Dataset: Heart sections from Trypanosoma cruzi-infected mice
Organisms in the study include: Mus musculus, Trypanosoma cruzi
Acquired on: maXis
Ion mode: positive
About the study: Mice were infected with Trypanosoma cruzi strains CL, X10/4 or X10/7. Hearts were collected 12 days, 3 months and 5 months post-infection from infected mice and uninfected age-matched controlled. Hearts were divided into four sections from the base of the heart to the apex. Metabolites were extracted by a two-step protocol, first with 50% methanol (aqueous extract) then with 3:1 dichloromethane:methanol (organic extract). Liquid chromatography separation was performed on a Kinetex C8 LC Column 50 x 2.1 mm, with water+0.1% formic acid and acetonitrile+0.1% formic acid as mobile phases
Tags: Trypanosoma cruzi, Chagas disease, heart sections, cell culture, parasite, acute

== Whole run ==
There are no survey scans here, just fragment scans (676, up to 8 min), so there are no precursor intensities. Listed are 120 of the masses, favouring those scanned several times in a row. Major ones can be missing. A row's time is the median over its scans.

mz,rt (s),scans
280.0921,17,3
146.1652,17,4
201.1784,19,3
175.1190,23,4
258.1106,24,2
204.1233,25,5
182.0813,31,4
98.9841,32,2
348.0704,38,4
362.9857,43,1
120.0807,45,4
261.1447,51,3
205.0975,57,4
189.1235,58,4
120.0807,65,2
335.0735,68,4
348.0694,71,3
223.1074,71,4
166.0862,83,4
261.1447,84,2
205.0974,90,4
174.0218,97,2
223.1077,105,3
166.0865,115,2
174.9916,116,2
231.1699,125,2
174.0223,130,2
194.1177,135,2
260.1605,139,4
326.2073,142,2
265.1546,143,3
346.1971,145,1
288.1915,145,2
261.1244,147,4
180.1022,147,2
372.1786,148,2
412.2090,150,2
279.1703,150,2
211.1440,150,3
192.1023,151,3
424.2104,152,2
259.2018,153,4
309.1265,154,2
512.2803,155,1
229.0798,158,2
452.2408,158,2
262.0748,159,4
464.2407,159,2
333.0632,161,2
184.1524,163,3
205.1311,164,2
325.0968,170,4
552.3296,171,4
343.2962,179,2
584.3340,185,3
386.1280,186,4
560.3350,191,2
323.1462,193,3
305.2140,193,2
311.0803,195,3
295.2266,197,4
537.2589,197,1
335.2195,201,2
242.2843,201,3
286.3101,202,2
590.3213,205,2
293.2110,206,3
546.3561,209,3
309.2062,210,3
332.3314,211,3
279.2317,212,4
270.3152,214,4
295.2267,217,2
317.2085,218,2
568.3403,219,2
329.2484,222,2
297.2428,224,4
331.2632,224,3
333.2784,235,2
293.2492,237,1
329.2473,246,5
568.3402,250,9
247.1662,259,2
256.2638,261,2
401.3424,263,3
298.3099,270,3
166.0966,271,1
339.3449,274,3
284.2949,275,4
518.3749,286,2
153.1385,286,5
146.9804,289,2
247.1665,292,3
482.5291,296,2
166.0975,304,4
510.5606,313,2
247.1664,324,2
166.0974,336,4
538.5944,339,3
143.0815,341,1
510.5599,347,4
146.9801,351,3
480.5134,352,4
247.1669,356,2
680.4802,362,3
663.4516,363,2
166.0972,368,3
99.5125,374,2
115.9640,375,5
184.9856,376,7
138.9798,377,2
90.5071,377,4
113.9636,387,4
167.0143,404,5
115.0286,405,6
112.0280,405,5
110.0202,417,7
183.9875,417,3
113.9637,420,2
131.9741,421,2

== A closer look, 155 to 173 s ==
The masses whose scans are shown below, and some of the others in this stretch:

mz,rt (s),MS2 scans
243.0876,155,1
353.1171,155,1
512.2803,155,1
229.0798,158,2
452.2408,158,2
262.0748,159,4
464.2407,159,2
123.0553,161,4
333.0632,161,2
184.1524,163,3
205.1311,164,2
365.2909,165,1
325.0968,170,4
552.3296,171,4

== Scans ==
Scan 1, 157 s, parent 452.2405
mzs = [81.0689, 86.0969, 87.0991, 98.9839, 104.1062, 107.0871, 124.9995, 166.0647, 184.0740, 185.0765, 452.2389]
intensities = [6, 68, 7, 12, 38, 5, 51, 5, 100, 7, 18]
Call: Ion formula probably C20H39NO8P+. Estimated probability 0.88. Likely class: Glycerophospholipids.
Peak assignments:
81.0689 C6H9+
86.0969 C5H12N+
98.9839 H4O4P+
104.1062 C5H14NO+
107.0871 C8H11+
124.9995 C2H6O4P+
166.0647 C12H8N+
452.2389 precursor

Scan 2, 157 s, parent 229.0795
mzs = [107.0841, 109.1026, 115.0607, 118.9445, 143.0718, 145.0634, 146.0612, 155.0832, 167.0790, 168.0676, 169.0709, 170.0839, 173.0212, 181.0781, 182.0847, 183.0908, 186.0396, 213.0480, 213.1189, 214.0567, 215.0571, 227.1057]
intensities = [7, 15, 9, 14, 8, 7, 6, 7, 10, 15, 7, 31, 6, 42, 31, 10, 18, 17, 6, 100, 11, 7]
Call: Ion C13H13N2S+, likely [M+H]+ of C13H12N2S; structure open. Estimated probability 0.70.
Peak assignments:
213.0480 C12H9N2S+ (CH4 lost)
Candidates for C13H12N2S [M+H]+, with the chance of each:
1-methyl-4-methylthio-beta-carboline, CSc1cnc(C)c2[nH]c3ccccc3c12 (0.15)
10-methyl-3-phenothiazinamine, CN1c2ccccc2Sc2cc(N)ccc21 (0.07)
something else (0.78)

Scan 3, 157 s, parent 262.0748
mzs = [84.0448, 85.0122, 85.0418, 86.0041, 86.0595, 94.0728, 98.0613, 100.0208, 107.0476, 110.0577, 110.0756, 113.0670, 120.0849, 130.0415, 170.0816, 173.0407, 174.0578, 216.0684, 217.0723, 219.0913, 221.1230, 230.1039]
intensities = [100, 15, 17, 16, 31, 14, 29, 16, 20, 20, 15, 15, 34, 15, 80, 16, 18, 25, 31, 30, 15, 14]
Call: Neutral losses: CH2O2 to 216.0684, C6H10O5 to 100.0208. By mass alone: 86.0595 C4H8NO+, 84.0448 C4H6NO+. Possible markers: 84.0448 (glutamate or glutamine fragment). No confident formula. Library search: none.

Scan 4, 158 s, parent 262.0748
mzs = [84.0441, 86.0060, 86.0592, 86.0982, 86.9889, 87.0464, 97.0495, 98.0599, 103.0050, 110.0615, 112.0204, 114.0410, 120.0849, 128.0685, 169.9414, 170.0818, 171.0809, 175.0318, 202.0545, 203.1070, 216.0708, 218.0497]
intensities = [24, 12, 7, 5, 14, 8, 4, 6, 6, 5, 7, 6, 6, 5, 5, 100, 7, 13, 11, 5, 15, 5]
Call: Neutral losses: CH2O2 to 216.0708, C2H4O2 to 202.0545. Candidate ion formulas, none certain: C10H16NO5S+ 0.68. The first would be C10H15NO5S as [M+H]+. If C10H16NO5S+: fragment formulas: 218.0497 C8H12NO4S+, 216.0708 C9H14NO3S+, 202.0545 C8H12NO3S+, 170.0818 C8H12NO3+, 112.0204 C5H6NS+, 110.0615 C6H8NO+, 98.0599 C5H8NO+, 86.9889 C3H3OS+, 86.0592 C4H8NO+, 86.0060 C3H4NS+, 84.0441 C4H6NO+. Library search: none.

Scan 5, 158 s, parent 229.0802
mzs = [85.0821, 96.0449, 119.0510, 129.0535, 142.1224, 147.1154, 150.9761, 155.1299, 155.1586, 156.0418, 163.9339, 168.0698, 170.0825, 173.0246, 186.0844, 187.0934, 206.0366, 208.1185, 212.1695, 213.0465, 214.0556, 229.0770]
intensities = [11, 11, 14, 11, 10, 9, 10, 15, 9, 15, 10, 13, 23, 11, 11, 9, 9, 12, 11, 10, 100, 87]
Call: Candidate ion formulas, none certain: C13H13N2S+ 0.10. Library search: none.

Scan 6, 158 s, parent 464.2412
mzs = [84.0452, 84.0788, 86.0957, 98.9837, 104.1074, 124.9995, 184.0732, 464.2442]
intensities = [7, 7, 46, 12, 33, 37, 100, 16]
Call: By mass alone: 104.1074 C5H14NO+, 86.0957 C5H12N+, 84.0452 C4H6NO+. Possible markers: 104.1074 (choline). Candidate ion formulas, none certain: C21H39NO8P+ 0.45. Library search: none.

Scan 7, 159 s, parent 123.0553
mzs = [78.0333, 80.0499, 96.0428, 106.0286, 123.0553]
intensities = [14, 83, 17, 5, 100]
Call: C6H6N2O, seen as [M+H]+; assigned to Nicotinamide, NC(=O)c1cccnc1. Estimated probability 0.91.
Peak assignments:
78.0333 C5H4N+ (CH3NO lost)
80.0499 C5H6N+ (HNCO lost)
106.0286 C6H4NO+ (NH3 lost)
123.0553 precursor
Candidates for C6H6N2O [M+H]+, with the chance of each:
Nicotinamide, NC(=O)c1cccnc1 (0.91)
something else (0.09)

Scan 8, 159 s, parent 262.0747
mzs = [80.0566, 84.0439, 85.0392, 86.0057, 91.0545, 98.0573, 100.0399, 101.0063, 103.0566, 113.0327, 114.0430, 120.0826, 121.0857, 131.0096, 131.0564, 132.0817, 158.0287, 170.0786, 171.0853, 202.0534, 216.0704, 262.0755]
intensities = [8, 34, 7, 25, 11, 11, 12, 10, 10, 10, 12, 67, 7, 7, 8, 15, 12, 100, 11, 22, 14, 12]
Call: Neutral losses: CH2O2 to 216.0704, C2H4O2 to 202.0534. By mass alone: 132.0817 C9H10N+, 100.0399 C4H6NO2+, 91.0545 C7H7+. No confident formula. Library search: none.

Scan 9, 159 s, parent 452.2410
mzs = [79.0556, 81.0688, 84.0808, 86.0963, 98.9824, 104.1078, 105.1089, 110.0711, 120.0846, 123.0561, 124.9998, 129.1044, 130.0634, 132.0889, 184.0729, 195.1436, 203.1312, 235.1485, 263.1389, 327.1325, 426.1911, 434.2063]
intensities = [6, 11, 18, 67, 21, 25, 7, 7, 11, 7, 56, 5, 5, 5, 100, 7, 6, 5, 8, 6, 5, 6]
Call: Ion C20H39NO8P+, likely [M+H]+ of C20H38NO8P; structure open. Estimated probability 0.79. Likely class: Glycerophospholipids. This scan alone may not settle the call.
Peak assignments:
79.0556 C6H7+
81.0688 C6H9+
84.0808 C5H10N+
86.0963 C5H12N+
104.1078 C5H14NO+
124.9998 C2H6O4P+
184.0729 C5H15NO4P+
235.1485 C18H19+
263.1389 C12H24O4P+

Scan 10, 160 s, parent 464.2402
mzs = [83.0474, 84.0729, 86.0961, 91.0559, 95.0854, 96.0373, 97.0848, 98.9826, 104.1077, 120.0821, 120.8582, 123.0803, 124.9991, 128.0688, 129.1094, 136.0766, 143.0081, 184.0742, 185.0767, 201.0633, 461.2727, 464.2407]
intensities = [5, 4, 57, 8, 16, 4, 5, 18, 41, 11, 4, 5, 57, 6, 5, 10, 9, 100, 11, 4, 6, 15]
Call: By mass alone: 104.1077 C5H14NO+, 86.0961 C5H12N+. Possible markers: 104.1077 (choline). Candidate ion formulas, none certain: C23H34N3O7+ 0.10. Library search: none.

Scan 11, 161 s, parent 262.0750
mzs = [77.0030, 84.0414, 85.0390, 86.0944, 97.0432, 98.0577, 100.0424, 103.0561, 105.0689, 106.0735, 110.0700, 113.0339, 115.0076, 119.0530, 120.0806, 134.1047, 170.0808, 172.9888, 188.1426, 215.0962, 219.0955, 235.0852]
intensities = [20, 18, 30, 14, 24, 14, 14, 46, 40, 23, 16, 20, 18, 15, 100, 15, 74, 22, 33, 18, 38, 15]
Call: No confident formula. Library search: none.

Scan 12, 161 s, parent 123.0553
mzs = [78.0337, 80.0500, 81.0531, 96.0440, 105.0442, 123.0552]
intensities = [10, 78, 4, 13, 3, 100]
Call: C6H6N2O, seen as [M+H]+; assigned to Nicotinamide, NC(=O)c1cccnc1. Estimated probability 0.91. Likely class: Pyridines and derivatives.
Peak assignments:
78.0337 C5H4N+ (CH3NO lost)
80.0500 C5H6N+ (HNCO lost)
96.0440 C5H6NO+ (HCN lost)
105.0442 C6H5N2+ (H2O lost)
123.0552 precursor
Candidates for C6H6N2O [M+H]+, with the chance of each:
Nicotinamide, NC(=O)c1cccnc1 (0.91)
something else (0.09)

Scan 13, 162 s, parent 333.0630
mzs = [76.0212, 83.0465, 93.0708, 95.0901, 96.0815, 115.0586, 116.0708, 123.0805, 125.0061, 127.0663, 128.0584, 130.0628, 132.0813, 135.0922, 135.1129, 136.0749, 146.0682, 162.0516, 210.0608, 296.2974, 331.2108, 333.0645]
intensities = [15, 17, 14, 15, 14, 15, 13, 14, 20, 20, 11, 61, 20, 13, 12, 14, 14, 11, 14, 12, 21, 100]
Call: Likely Sulfadimethoxine, COc1cc(NS(=O)(=O)c2ccc(N)cc2)nc(OC)n1 or a close isomer (C12H14N4O4S, [M+Na]+). This ion alone may not settle the call. Estimated probability 0.79.
Peak assignments:
76.0212 C2H6NS+
83.0465 C3H8NaO+
93.0708 C7H9+
96.0815 C6H10N+
116.0708 C5H10NO2+
123.0805 C8H11O+
132.0813 C9H10N+
135.0922 C8H11N2+
146.0682 C6H9N3Na+
333.0645 precursor

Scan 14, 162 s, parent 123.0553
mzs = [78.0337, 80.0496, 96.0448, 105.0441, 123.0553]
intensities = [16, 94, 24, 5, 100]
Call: C6H6N2O, seen as [M+H]+; assigned to Nicotinamide, NC(=O)c1cccnc1. Estimated probability 0.91. Likely class: Pyridines and derivatives.
Peak assignments:
78.0337 C5H4N+ (CH3NO lost)
80.0496 C5H6N+ (HNCO lost)
96.0448 C5H6NO+ (HCN lost)
105.0441 C6H5N2+ (H2O lost)
123.0553 precursor
Candidates for C6H6N2O [M+H]+, with the chance of each:
Nicotinamide, NC(=O)c1cccnc1 (0.91)
something else (0.09)

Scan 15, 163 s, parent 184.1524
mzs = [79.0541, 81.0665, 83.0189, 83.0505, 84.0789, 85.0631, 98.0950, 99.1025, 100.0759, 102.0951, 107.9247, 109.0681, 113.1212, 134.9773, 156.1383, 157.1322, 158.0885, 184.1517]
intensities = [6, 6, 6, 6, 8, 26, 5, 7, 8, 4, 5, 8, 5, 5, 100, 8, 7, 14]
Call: Likely inorganic or metal-containing ion. This scan alone may not settle the call. Estimated probability 0.72.

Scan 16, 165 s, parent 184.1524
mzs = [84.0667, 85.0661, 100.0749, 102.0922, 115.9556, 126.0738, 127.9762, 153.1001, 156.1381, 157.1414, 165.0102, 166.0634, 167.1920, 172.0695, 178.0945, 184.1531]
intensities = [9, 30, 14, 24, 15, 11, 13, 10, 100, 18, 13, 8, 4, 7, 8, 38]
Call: Likely inorganic or metal-containing ion. This scan alone may not settle the call. Estimated probability 0.71.

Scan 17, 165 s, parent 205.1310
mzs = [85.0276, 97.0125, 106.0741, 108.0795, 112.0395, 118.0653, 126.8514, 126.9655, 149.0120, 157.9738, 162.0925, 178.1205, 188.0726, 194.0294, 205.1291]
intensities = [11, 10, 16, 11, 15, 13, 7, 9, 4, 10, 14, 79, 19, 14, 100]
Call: Neutral losses: HCN to 178.1205. No confident formula. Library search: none.

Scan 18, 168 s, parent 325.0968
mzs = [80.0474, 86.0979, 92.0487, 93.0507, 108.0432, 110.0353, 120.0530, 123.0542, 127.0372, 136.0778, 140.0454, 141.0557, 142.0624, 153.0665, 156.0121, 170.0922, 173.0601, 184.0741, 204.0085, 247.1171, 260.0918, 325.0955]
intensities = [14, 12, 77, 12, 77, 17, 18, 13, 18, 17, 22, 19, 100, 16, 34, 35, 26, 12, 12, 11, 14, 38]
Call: Ion formula C13H17N4O4S+; adduct and structure open. Estimated probability 0.96. Likely class: Benzene and substituted derivatives.
Peak assignments:
86.0979 C5H12N+
92.0487 C6H6N+
110.0353 C4H4N3O+
123.0542 C6H7N2O+
140.0454 C5H6N3O2+
141.0557 C7H9O3+
153.0665 C7H9N2O2+
156.0121 C6H6NO2S+
170.0922 C7H12N3O2+
173.0601 C11H9O2+
204.0085 C5H6N3O4S+
247.1171 C12H15N4O2+ (CH2O2S lost)
325.0955 precursor

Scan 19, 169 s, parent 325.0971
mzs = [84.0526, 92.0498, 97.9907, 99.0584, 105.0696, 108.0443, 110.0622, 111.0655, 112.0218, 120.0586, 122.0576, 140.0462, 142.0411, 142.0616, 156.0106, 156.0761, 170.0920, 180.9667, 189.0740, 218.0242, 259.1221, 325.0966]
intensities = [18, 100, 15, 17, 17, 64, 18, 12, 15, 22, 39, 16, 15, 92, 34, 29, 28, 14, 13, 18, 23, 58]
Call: Ion C13H17N4O4S+, likely [M+H]+ of C13H16N4O4S; structure open. Estimated probability 0.90. Likely class: Benzene and substituted derivatives.
Peak assignments:
92.0498 C6H6N+
105.0696 C8H9+
108.0443 C6H6NO+
111.0655 C4H7N4+
112.0218 C5H6NS+
120.0586 C3H10N3S+
140.0462 C5H6N3O2+
142.0616 C5H8N3O2+
156.0106 C6H6NO2S+
156.0761 C6H10N3O2+
170.0920 C7H12N3O2+
218.0242 C6H8N3O4S+
325.0966 precursor

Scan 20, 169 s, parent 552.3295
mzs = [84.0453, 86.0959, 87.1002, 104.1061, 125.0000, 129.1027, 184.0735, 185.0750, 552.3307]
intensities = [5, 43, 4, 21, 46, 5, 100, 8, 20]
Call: A weak lead: PC 18:1;O, C26H50NO9P, [M+H]+. Estimated probability 0.73.
Peak assignments:
84.0453 C4H6NO+
86.0959 C5H12N+
104.1061 C5H14NO+
125.0000 C2H6O4P+
184.0735 C5H15NO4P+
552.3307 precursor

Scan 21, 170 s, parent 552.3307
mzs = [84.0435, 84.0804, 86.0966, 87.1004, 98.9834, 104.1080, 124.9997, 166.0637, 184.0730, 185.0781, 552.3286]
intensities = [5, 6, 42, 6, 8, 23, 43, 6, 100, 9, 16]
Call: A weak lead: PC 18:1;O, C26H50NO9P, [M+H]+. Estimated probability 0.73.
Peak assignments:
84.0435 C4H6NO+
84.0804 C5H10N+
86.0966 C5H12N+
98.9834 H4O4P+
104.1080 C5H14NO+
124.9997 C2H6O4P+
184.0730 C5H15NO4P+
552.3286 precursor

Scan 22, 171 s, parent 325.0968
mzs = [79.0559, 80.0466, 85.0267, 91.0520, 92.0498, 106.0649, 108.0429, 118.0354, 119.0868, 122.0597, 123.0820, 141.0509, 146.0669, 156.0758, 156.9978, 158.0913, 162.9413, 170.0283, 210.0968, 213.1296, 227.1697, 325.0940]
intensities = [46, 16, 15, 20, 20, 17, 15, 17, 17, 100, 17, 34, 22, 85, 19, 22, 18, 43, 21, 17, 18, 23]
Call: Ion C13H17N4O4S+, likely [M+H]+ of C13H16N4O4S; structure open. Estimated probability 0.82.
Peak assignments:
79.0559 C6H7+
91.0520 C2H7N2O2+
92.0498 C6H6N+
106.0649 C7H8N+
119.0868 C9H11+
122.0597 C7H8NO+
123.0820 C8H11O+
156.0758 C6H10N3O2+
158.0913 C6H12N3O2+
170.0283 C7H8NO2S+
210.0968 C11H16NOS+
325.0940 precursor
Candidates for C13H16N4O4S [M+H]+, with the chance of each:
CNc1ccc(S(=O)(=O)Nc2ncnc(OC)c2OC)cc1 (0.20)
something else (0.80)

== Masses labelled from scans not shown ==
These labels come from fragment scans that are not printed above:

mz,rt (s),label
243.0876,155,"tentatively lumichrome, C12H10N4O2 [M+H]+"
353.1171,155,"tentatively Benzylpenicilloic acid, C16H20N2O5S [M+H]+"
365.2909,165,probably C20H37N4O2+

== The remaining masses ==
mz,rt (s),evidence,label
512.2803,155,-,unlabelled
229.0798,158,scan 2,probably C13H12N2S [M+H]+
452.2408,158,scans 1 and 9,probably C20H38NO8P [M+H]+
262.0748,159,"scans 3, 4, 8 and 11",unlabelled
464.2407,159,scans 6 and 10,unlabelled
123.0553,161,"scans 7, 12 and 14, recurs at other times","Nicotinamide, C6H6N2O [M+H]+ (perhaps background, or a peak's tail)"
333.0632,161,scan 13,"likely Sulfadimethoxine or an isomer, C12H14N4O4S [M+Na]+, often an added standard"
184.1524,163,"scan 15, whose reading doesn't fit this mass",unlabelled
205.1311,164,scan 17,unlabelled
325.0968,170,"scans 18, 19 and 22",probably C13H16N4O4S [M+H]+
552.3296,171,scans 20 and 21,"tentatively PC 18:1;O, C26H50NO9P [M+H]+"